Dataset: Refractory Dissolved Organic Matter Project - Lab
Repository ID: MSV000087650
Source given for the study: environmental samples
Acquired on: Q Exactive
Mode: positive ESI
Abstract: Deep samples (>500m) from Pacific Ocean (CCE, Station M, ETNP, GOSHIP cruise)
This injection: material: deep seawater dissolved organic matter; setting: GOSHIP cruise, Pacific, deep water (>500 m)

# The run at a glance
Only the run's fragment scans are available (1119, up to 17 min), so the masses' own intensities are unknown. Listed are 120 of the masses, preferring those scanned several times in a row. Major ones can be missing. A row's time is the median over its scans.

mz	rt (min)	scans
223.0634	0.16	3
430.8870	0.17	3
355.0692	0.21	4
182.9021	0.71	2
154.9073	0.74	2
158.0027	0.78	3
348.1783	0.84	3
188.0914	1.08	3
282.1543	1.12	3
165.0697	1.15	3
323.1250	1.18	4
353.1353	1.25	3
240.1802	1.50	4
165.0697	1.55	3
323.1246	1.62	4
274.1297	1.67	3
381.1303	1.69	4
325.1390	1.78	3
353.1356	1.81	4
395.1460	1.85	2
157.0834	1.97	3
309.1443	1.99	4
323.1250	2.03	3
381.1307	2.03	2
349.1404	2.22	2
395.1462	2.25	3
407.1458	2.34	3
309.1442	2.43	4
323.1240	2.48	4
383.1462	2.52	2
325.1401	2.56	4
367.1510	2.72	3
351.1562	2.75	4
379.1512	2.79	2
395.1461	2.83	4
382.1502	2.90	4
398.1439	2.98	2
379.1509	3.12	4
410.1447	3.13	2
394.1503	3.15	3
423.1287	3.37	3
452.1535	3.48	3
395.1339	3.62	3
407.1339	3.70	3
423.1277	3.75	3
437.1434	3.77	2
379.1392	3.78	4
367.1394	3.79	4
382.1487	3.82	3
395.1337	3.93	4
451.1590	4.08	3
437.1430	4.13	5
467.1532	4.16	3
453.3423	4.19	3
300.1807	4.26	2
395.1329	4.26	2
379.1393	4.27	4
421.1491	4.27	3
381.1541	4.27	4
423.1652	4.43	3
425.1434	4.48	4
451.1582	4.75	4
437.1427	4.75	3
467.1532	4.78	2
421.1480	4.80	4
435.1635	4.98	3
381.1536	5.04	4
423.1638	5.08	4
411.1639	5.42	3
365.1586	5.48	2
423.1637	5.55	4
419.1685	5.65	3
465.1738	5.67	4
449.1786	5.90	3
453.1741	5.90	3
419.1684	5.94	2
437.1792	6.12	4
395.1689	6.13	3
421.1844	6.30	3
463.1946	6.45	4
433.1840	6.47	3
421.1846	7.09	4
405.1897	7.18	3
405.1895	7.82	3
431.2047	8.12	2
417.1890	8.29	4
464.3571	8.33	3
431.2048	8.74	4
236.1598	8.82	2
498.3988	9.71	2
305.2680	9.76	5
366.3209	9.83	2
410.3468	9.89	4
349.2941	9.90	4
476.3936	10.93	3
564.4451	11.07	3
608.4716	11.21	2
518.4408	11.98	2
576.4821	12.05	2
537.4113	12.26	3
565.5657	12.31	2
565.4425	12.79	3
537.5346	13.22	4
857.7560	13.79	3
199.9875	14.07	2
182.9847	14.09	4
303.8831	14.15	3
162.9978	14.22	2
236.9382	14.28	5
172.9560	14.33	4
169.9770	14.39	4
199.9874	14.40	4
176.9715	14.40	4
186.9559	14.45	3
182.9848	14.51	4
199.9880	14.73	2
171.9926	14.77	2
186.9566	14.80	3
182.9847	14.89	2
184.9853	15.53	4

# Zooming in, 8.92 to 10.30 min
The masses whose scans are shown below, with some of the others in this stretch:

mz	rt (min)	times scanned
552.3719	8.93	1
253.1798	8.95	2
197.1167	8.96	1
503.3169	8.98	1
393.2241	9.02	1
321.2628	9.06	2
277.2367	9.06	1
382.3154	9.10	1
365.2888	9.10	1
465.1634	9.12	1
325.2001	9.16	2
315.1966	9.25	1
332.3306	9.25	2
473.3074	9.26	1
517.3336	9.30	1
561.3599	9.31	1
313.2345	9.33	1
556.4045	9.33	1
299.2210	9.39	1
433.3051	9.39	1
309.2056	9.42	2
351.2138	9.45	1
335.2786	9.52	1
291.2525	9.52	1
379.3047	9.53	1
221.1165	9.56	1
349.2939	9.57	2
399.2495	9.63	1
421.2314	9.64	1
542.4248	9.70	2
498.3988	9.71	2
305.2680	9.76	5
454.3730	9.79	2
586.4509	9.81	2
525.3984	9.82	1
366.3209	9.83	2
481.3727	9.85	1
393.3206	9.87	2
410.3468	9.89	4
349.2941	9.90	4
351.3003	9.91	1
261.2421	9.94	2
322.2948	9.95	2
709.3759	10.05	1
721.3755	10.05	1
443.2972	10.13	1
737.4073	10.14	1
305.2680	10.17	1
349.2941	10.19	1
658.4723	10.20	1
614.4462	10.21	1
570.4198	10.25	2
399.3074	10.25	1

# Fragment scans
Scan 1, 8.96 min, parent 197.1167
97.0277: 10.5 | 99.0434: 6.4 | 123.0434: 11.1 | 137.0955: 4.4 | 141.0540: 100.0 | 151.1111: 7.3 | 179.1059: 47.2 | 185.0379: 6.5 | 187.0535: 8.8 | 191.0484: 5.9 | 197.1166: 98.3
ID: Ion formula C11H17O3+; adduct and structure open.
Annotated peaks:
97.0277 = C5H5O2+
99.0434 = C5H7O2+ (loss of C6H10O)
123.0434 = C7H7O2+ (loss of C4H10O)
137.0955 = C9H13O+ (loss of C2H4O2)
141.0540 = C7H9O3+ (loss of C4H8)
151.1111 = C10H15O+ (loss of CH2O2)
179.1059 = C11H15O2+ (loss of H2O)
197.1166 = C11H17O3+ (precursor)

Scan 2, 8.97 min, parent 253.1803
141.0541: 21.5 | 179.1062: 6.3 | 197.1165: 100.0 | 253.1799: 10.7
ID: Likely formula C15H24O3 ([M+H]+, ion C15H25O3+).
Annotated peaks:
141.0541 = C7H9O3+
179.1062 = C11H15O2+ (loss of C4H10O)
197.1165 = C11H17O3+ (loss of C4H8)
253.1799 = C15H25O3+ (precursor)

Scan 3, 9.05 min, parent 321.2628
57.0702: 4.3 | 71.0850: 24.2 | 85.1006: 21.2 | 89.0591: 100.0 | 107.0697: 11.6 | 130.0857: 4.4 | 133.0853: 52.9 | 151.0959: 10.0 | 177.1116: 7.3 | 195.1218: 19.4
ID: Likely formula C17H36O5 ([M+H]+, ion C17H37O5+).
Ranked candidates for C17H36O5 [M+H]+:
2-[2-[2-(2-nonoxyethoxy)ethoxy]ethoxy]ethanol, CCCCCCCCCOCCOCCOCCOCCO: 0.49
2-[2-[2-[2-(7-methyloctoxy)ethoxy]ethoxy]ethoxy]ethanol, CC(C)CCCCCCOCCOCCOCCOCCO: 0.04
2-[2-[2-[2-(2-methyloctoxy)ethoxy]ethoxy]ethoxy]ethanol, CCCCCCC(C)COCCOCCOCCOCCO: 0.04
2-[2-[2-[2-(3-methyloctoxy)ethoxy]ethoxy]ethoxy]ethanol, CCCCCC(C)CCOCCOCCOCCOCCO: 0.04
2-[2-[2-[2-(6-methyloctoxy)ethoxy]ethoxy]ethoxy]ethanol, CCC(C)CCCCCOCCOCCOCCOCCO: 0.03
not listed: 0.36
Annotated peaks:
57.0702 = C4H9+
71.0850 = C5H11+
85.1006 = C6H13+
107.0697 = C4H11O3+
151.0959 = C6H15O4+
195.1218 = C8H19O5+

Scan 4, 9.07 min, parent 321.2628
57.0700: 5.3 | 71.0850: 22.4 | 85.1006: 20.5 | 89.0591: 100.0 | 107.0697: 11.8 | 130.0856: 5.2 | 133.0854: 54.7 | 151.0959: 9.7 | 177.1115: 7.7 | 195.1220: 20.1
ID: Likely formula C17H36O5 ([M+H]+, ion C17H37O5+).
Ranked candidates for C17H36O5 [M+H]+:
2-[2-[2-(2-nonoxyethoxy)ethoxy]ethoxy]ethanol, CCCCCCCCCOCCOCCOCCOCCO: 0.49
2-[2-[2-[2-(7-methyloctoxy)ethoxy]ethoxy]ethoxy]ethanol, CC(C)CCCCCCOCCOCCOCCOCCO: 0.04
2-[2-[2-[2-(2-methyloctoxy)ethoxy]ethoxy]ethoxy]ethanol, CCCCCCC(C)COCCOCCOCCOCCO: 0.04
2-[2-[2-[2-(3-methyloctoxy)ethoxy]ethoxy]ethoxy]ethanol, CCCCCC(C)CCOCCOCCOCCOCCO: 0.04
2-[2-[2-[2-(6-methyloctoxy)ethoxy]ethoxy]ethoxy]ethanol, CCC(C)CCCCCOCCOCCOCCOCCO: 0.03
not listed: 0.36
Annotated peaks:
57.0700 = C4H9+
71.0850 = C5H11+
85.1006 = C6H13+
107.0697 = C4H11O3+
151.0959 = C6H15O4+
195.1220 = C8H19O5+

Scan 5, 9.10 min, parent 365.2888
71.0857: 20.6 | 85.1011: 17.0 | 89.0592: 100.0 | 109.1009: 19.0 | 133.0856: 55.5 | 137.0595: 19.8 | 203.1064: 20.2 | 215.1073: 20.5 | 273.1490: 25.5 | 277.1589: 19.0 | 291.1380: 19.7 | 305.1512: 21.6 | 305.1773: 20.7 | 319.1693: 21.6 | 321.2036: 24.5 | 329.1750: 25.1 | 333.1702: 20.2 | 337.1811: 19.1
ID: Tentative composition C19H41O6+.

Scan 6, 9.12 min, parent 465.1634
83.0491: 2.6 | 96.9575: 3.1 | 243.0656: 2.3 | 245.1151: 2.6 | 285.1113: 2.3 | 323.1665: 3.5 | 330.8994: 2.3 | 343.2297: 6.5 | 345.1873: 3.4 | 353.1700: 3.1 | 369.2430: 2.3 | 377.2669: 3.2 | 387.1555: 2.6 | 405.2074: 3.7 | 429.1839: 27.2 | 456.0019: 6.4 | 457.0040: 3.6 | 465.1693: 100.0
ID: Low-mass fragments fit 83.0491 C5H7O+. No confident formula. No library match.

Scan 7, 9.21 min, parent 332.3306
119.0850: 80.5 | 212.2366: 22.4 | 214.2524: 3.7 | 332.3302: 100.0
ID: Ion formula C23H42N+; adduct and structure open. Likely class: Benzene and substituted derivatives.
Annotated peaks:
119.0850 = C9H11+
212.2366 = C14H30N+
214.2524 = C14H32N+
332.3302 = C23H42N+ (precursor)

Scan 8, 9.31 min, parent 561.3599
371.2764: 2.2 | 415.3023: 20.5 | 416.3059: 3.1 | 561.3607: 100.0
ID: Likely formula C27H54O10 ([M+Na]+, ion C27H54NaO10+). Another ion of the same compound would help confirm this.
Annotated peaks:
415.3023 = C21H44NaO6+
561.3607 = C27H54NaO10+ (precursor)

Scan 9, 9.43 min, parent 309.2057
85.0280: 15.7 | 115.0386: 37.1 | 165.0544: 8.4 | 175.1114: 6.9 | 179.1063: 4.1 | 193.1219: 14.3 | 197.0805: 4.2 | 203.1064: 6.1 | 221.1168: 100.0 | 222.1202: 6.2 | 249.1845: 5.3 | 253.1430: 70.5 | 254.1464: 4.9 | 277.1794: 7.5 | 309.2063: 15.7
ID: Likely formula C18H28O4 ([M+H]+, ion C18H29O4+).
Annotated peaks:
85.0280 = C4H5O2+
115.0386 = C5H7O3+
165.0544 = C9H9O3+
175.1114 = C12H15O+
179.1063 = C11H15O2+
193.1219 = C12H17O2+
197.0805 = C10H13O4+
221.1168 = C13H17O3+ (loss of C5H12O)
249.1845 = C16H25O2+ (loss of C2H4O2)
253.1430 = C14H21O4+ (loss of C4H8)
277.1794 = C17H25O3+ (loss of CH4O)
309.2063 = C18H29O4+ (precursor)

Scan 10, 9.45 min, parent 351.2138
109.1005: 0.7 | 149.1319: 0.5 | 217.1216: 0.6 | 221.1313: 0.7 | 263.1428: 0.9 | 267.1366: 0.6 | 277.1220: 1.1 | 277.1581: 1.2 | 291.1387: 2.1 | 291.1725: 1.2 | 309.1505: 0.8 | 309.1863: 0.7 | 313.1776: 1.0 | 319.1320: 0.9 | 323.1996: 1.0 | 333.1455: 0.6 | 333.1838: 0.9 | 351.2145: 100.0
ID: Low-mass fragments fit 149.1319 C11H17+, 109.1005 C8H13+. No confident formula. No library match.

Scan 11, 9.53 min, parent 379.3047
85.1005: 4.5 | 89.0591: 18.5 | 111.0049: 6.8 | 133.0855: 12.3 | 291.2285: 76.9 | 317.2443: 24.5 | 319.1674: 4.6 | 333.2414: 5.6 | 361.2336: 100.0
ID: Ion formula C20H43O6+; adduct and structure open. A better scan would help confirm this.

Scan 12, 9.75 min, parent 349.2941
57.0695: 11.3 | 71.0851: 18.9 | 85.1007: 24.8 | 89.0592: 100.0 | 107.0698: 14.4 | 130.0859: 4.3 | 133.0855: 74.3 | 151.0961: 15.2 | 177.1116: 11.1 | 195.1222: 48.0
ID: Level 3: related to the [M+H]+ ion of 3,6,9,12-Tetraoxatetracosan-1-ol, CCCCCCCCCCCCOCCOCCOCCOCCO, with -CH2 (-14.0157 Da). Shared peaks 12, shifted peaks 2. That gives C19H40O5 ([M+H]+). Likely change: one CH2 fewer (demethylated form or lower homolog). The scaffold is a hypothesis.
Annotated peaks:
57.0695 = C4H9+
71.0851 = C5H11+
85.1007 = C6H13+
107.0698 = C4H11O3+
151.0961 = C6H15O4+
195.1222 = C8H19O5+

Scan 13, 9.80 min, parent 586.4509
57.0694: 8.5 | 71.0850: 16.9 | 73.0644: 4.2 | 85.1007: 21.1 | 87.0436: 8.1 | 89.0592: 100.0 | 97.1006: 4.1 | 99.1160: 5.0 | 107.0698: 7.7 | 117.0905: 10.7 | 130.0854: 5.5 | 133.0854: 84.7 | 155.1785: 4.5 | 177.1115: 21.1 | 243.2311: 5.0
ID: Ion formula C29H64NO10+; adduct and structure open.
Annotated peaks:
57.0694 = C4H9+
71.0850 = C5H11+
73.0644 = C4H9O+
85.1007 = C6H13+
87.0436 = C4H7O2+
89.0592 = C4H9O2+
97.1006 = C7H13+
99.1160 = C7H15+
107.0698 = C4H11O3+
117.0905 = C6H13O2+
133.0854 = C6H13O3+
155.1785 = C11H23+
177.1115 = C8H17O4+
243.2311 = C15H31O2+

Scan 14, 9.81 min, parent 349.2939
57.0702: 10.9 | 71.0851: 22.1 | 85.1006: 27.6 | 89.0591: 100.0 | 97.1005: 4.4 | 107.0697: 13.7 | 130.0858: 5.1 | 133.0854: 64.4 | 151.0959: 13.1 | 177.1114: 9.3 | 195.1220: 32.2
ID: Likely formula C19H40O5 ([M+H]+, ion C19H41O5+). Likely class: Organooxygen compounds.
Annotated peaks:
57.0702 = C4H9+
71.0851 = C5H11+
85.1006 = C6H13+
97.1005 = C7H13+
107.0697 = C4H11O3+
151.0959 = C6H15O4+
195.1220 = C8H19O5+

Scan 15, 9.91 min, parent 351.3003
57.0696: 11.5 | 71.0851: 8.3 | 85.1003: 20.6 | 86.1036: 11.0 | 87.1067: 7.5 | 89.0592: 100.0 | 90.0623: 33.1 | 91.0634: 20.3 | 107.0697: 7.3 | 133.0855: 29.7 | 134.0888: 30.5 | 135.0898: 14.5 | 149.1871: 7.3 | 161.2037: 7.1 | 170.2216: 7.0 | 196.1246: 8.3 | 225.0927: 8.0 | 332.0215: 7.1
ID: Low-mass fragments fit 133.0855 C6H13O3+, 107.0697 C4H11O3+, 89.0592 C4H9O2+, 85.1003 C6H13+, 71.0851 C5H11+, 57.0696 C4H9+. Often a marker: 133.0855 (polyethylene glycol unit), 89.0592 (polyethylene glycol unit); isomers are possible. No confident formula. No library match.

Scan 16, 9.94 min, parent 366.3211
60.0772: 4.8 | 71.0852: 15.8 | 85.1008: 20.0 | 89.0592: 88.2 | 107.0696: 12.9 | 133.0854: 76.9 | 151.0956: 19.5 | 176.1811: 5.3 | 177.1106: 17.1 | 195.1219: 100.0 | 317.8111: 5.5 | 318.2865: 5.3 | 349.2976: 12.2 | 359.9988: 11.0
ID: Elutes with scan 12, and together they fit one molecule, C19H40O5, as [M+H]+ there and [M+NH4]+ here. So this ion is probably C19H44NO5+.
Ranked candidates for C19H40O5 [M+NH4]+:
2-[2-[2-(2-undecoxyethoxy)ethoxy]ethoxy]ethanol, CCCCCCCCCCCOCCOCCOCCOCCO: 0.49
not listed: 0.51
Annotated peaks:
71.0852 = C5H11+
85.1008 = C6H13+
107.0696 = C4H11O3+
151.0956 = C6H15O4+
195.1219 = C8H19O5+

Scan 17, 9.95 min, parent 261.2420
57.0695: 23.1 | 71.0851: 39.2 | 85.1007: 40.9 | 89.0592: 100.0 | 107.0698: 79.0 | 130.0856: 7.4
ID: [M+H]+ of C15H32O3; probably 2-(2-undecoxyethoxy)ethanol, CCCCCCCCCCCOCCOCCO or a near isomer. Likely class: Organooxygen compounds.
Annotated peaks:
57.0695 = C4H9+
71.0851 = C5H11+
85.1007 = C6H13+
107.0698 = C4H11O3+

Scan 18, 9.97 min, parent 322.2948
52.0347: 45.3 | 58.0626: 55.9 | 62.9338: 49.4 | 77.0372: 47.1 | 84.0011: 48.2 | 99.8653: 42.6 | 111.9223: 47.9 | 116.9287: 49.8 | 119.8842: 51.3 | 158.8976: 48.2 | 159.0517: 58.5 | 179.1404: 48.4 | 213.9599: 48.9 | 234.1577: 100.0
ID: Ion formula C17H40NO4+; adduct and structure open. A better scan would help confirm this.

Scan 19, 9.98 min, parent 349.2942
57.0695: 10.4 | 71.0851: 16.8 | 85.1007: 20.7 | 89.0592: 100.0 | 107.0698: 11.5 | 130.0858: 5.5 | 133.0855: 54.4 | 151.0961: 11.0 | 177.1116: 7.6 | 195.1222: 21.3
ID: Likely formula C19H40O5 ([M+H]+, ion C19H41O5+).
Annotated peaks:
57.0695 = C4H9+
71.0851 = C5H11+
85.1007 = C6H13+
107.0698 = C4H11O3+
151.0961 = C6H15O4+
195.1222 = C8H19O5+

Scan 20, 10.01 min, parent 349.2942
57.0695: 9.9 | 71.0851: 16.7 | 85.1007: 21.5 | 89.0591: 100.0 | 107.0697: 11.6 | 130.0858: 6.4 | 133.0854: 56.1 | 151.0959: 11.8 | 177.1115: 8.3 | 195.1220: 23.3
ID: Likely formula C19H40O5 ([M+H]+, ion C19H41O5+).
Annotated peaks:
57.0695 = C4H9+
71.0851 = C5H11+
85.1007 = C6H13+
107.0697 = C4H11O3+
151.0959 = C6H15O4+
195.1220 = C8H19O5+

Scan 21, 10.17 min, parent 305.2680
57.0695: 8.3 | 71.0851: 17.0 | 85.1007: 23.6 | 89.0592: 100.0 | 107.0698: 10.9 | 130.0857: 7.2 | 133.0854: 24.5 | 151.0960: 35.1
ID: [M+H]+ of C17H36O4; probably 2-[2-(2-undecoxyethoxy)ethoxy]ethanol, CCCCCCCCCCCOCCOCCOCCO or a near isomer. Likely class: Organooxygen compounds.
Annotated peaks:
57.0695 = C4H9+
71.0851 = C5H11+
85.1007 = C6H13+
107.0698 = C4H11O3+
151.0960 = C6H15O4+

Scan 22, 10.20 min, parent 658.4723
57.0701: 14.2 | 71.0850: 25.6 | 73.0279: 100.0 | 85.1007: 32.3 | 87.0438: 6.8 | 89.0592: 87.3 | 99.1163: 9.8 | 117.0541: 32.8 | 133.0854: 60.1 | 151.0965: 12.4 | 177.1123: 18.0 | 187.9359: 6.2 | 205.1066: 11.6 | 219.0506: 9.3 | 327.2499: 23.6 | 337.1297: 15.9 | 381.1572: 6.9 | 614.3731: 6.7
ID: Tentative composition C32H68NO12+.
Ranked candidates for C32H64O12 [M+NH4]+:
CCCCCCCCCCOCCOCCOCCOCCOCCOCCOCCOCCOCCOCCC(=O)OC: 0.05
CCCCCCCCCCOCCOCCOCCOCCOCCOCCOCCOCCOCCOCCOC(C)=O: 0.05
not listed: 0.90
Annotated peaks:
57.0701 = C4H9+
71.0850 = C5H11+
73.0279 = C3H5O2+
85.1007 = C6H13+
87.0438 = C4H7O2+
89.0592 = C4H9O2+
99.1163 = C7H15+
117.0541 = C5H9O3+
133.0854 = C6H13O3+
151.0965 = C6H15O4+
177.1123 = C8H17O4+
205.1066 = C9H17O5+

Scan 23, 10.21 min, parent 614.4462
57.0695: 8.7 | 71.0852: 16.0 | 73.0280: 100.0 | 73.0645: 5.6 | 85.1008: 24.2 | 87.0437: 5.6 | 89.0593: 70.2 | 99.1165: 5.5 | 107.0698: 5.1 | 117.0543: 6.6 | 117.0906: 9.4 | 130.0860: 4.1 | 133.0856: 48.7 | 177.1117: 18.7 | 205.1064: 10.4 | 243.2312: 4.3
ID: Tentative composition C30H64NO11+. This spectrum alone may not be enough to confirm it.
Ranked candidates for C30H60O11 [M+NH4]+:
CCCCCCCCCCOCC(C)OCC(C)OCCOCCOCCOCCOCCOCCOCC(=O)O (in silico): 0.11
not listed: 0.89
Annotated peaks:
57.0695 = C4H9+
71.0852 = C5H11+
73.0280 = C3H5O2+
73.0645 = C4H9O+
85.1008 = C6H13+
87.0437 = C4H7O2+
89.0593 = C4H9O2+
99.1165 = C7H15+
107.0698 = C4H11O3+
117.0543 = C5H9O3+
117.0906 = C6H13O2+
133.0856 = C6H13O3+
177.1117 = C8H17O4+
205.1064 = C9H17O5+
243.2312 = C15H31O2+

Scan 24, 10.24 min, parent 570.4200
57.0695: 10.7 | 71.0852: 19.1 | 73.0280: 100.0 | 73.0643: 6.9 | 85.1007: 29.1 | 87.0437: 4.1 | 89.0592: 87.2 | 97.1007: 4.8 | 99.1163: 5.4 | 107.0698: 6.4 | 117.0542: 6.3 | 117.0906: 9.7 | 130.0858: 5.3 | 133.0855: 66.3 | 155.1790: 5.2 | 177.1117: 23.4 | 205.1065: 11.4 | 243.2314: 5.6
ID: Ion formula C28H60NO10+; adduct and structure open.
Annotated peaks:
57.0695 = C4H9+
71.0852 = C5H11+
73.0280 = C3H5O2+
73.0643 = C4H9O+
85.1007 = C6H13+
87.0437 = C4H7O2+
89.0592 = C4H9O2+
97.1007 = C7H13+
99.1163 = C7H15+
107.0698 = C4H11O3+
117.0542 = C5H9O3+
117.0906 = C6H13O2+
133.0855 = C6H13O3+
155.1790 = C11H23+
177.1117 = C8H17O4+
205.1065 = C9H17O5+
243.2314 = C15H31O2+

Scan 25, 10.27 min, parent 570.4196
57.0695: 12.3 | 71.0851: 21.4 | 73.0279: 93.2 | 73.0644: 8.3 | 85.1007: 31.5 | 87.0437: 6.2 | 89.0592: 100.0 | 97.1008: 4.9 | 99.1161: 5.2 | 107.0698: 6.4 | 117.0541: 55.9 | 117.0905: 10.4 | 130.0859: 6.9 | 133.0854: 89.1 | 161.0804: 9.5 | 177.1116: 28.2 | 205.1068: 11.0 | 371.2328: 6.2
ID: Likely formula C28H56O10 ([M+NH4]+, ion C28H60NO10+).
Ranked candidates for C28H56O10 [M+NH4]+:
CCCCCCCCCCCC(=O)OCCOCCOCCOCCOCCOCCOCCOCCO: 0.25
not listed: 0.75
Annotated peaks:
57.0695 = C4H9+
71.0851 = C5H11+
73.0279 = C3H5O2+
73.0644 = C4H9O+
85.1007 = C6H13+
87.0437 = C4H7O2+
89.0592 = C4H9O2+
97.1008 = C7H13+
99.1161 = C7H15+
107.0698 = C4H11O3+
117.0541 = C5H9O3+
117.0905 = C6H13O2+
133.0854 = C6H13O3+
161.0804 = C7H13O4+
177.1116 = C8H17O4+
205.1068 = C9H17O5+

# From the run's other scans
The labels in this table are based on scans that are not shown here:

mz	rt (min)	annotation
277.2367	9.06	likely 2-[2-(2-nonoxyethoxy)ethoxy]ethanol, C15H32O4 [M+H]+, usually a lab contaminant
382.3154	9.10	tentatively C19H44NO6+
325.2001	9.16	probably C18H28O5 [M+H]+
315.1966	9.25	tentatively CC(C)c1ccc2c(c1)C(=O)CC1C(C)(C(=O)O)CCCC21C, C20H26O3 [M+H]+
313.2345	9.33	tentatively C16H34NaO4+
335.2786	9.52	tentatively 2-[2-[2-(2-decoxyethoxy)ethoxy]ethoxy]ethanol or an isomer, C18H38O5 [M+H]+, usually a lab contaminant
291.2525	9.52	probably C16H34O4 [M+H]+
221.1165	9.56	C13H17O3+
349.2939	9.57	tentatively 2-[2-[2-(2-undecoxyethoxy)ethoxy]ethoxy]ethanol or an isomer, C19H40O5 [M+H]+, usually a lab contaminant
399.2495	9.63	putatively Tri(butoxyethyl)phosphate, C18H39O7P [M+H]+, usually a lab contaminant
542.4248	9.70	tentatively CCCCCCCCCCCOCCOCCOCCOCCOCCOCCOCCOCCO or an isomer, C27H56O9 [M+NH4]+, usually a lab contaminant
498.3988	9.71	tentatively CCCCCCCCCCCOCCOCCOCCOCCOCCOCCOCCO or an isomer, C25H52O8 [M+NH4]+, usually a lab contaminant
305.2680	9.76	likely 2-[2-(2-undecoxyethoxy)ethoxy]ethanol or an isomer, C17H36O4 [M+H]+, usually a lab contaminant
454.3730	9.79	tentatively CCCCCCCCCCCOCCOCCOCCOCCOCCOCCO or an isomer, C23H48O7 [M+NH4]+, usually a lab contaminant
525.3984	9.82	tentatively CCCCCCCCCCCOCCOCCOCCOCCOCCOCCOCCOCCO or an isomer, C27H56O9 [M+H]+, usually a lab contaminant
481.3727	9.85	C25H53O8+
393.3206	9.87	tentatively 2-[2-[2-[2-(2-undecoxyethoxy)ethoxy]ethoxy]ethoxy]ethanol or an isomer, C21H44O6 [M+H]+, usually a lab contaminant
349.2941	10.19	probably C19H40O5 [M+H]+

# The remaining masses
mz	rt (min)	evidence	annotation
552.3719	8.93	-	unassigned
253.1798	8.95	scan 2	probably C15H24O3 [M+H]+
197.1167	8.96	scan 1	C11H17O3+
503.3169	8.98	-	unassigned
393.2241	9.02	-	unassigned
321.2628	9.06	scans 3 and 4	probably C17H36O5 [M+H]+
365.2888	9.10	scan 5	tentatively C19H41O6+
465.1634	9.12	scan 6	unassigned
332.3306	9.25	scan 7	C23H42N+
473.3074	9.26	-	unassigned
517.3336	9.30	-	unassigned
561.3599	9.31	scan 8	probably C27H54O10 [M+Na]+
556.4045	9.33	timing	probably [M+NH4]+ of the molecule that gives 561.3599 (C27H54O10)
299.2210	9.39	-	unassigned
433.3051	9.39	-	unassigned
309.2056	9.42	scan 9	probably C18H28O4 [M+H]+
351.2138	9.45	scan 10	unassigned
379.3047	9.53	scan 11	probably C20H43O6+
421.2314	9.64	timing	probably [M+Na]+ of the molecule that gives 399.2495 (putatively Tri(butoxyethyl)phosphate), usually a lab contaminant
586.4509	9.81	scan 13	C29H64NO10+, in a PEG-type series, so probably a contaminant
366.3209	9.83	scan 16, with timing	probably [M+NH4]+ of the molecule that gives 349.2941 (C19H40O5)
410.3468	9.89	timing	probably [M+NH4]+ of the molecule that gives 393.3206 (C21H44O6), usually a lab contaminant
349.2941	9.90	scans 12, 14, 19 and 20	probably C19H40O5 [M+H]+
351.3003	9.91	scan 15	unassigned
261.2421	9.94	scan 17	likely 2-(2-undecoxyethoxy)ethanol or an isomer, C15H32O3 [M+H]+, usually a lab contaminant
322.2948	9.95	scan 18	probably C17H40NO4+, in a PEG-type series, so probably a contaminant
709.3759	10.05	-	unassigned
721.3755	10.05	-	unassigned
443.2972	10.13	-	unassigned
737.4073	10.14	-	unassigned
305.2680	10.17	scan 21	likely 2-[2-(2-undecoxyethoxy)ethoxy]ethanol or an isomer, C17H36O4 [M+H]+, usually a lab contaminant
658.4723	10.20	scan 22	tentatively C32H68NO12+, in a PEG-type series, so probably a contaminant
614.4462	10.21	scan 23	tentatively C30H64NO11+, in a PEG-type series, so probably a contaminant
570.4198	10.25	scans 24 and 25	probably C28H56O10 [M+NH4]+, in a PEG-type series, so probably a contaminant
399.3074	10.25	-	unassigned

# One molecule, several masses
- At 9.31 min, 2 masses probably come from one molecule, C27H54O10: 561.3599 [M+Na]+ and 556.4045 [M+NH4]+.
- At 9.63 min, 2 masses probably come from one molecule, putatively Tri(butoxyethyl)phosphate (C18H39O7P), usually a lab contaminant: 399.2495 [M+H]+ and 421.2314 [M+Na]+.
- At 9.87 min, 2 masses probably come from one molecule, tentatively 2-[2-[2-[2-(2-undecoxyethoxy)ethoxy]ethoxy]ethoxy]ethanol or an isomer (C21H44O6), usually a lab contaminant: 393.3206 [M+H]+ and 410.3468 [M+NH4]+.
- At 9.90 min, 2 masses probably come from one molecule, C19H40O5: 349.2941 [M+H]+ and 366.3209 [M+NH4]+.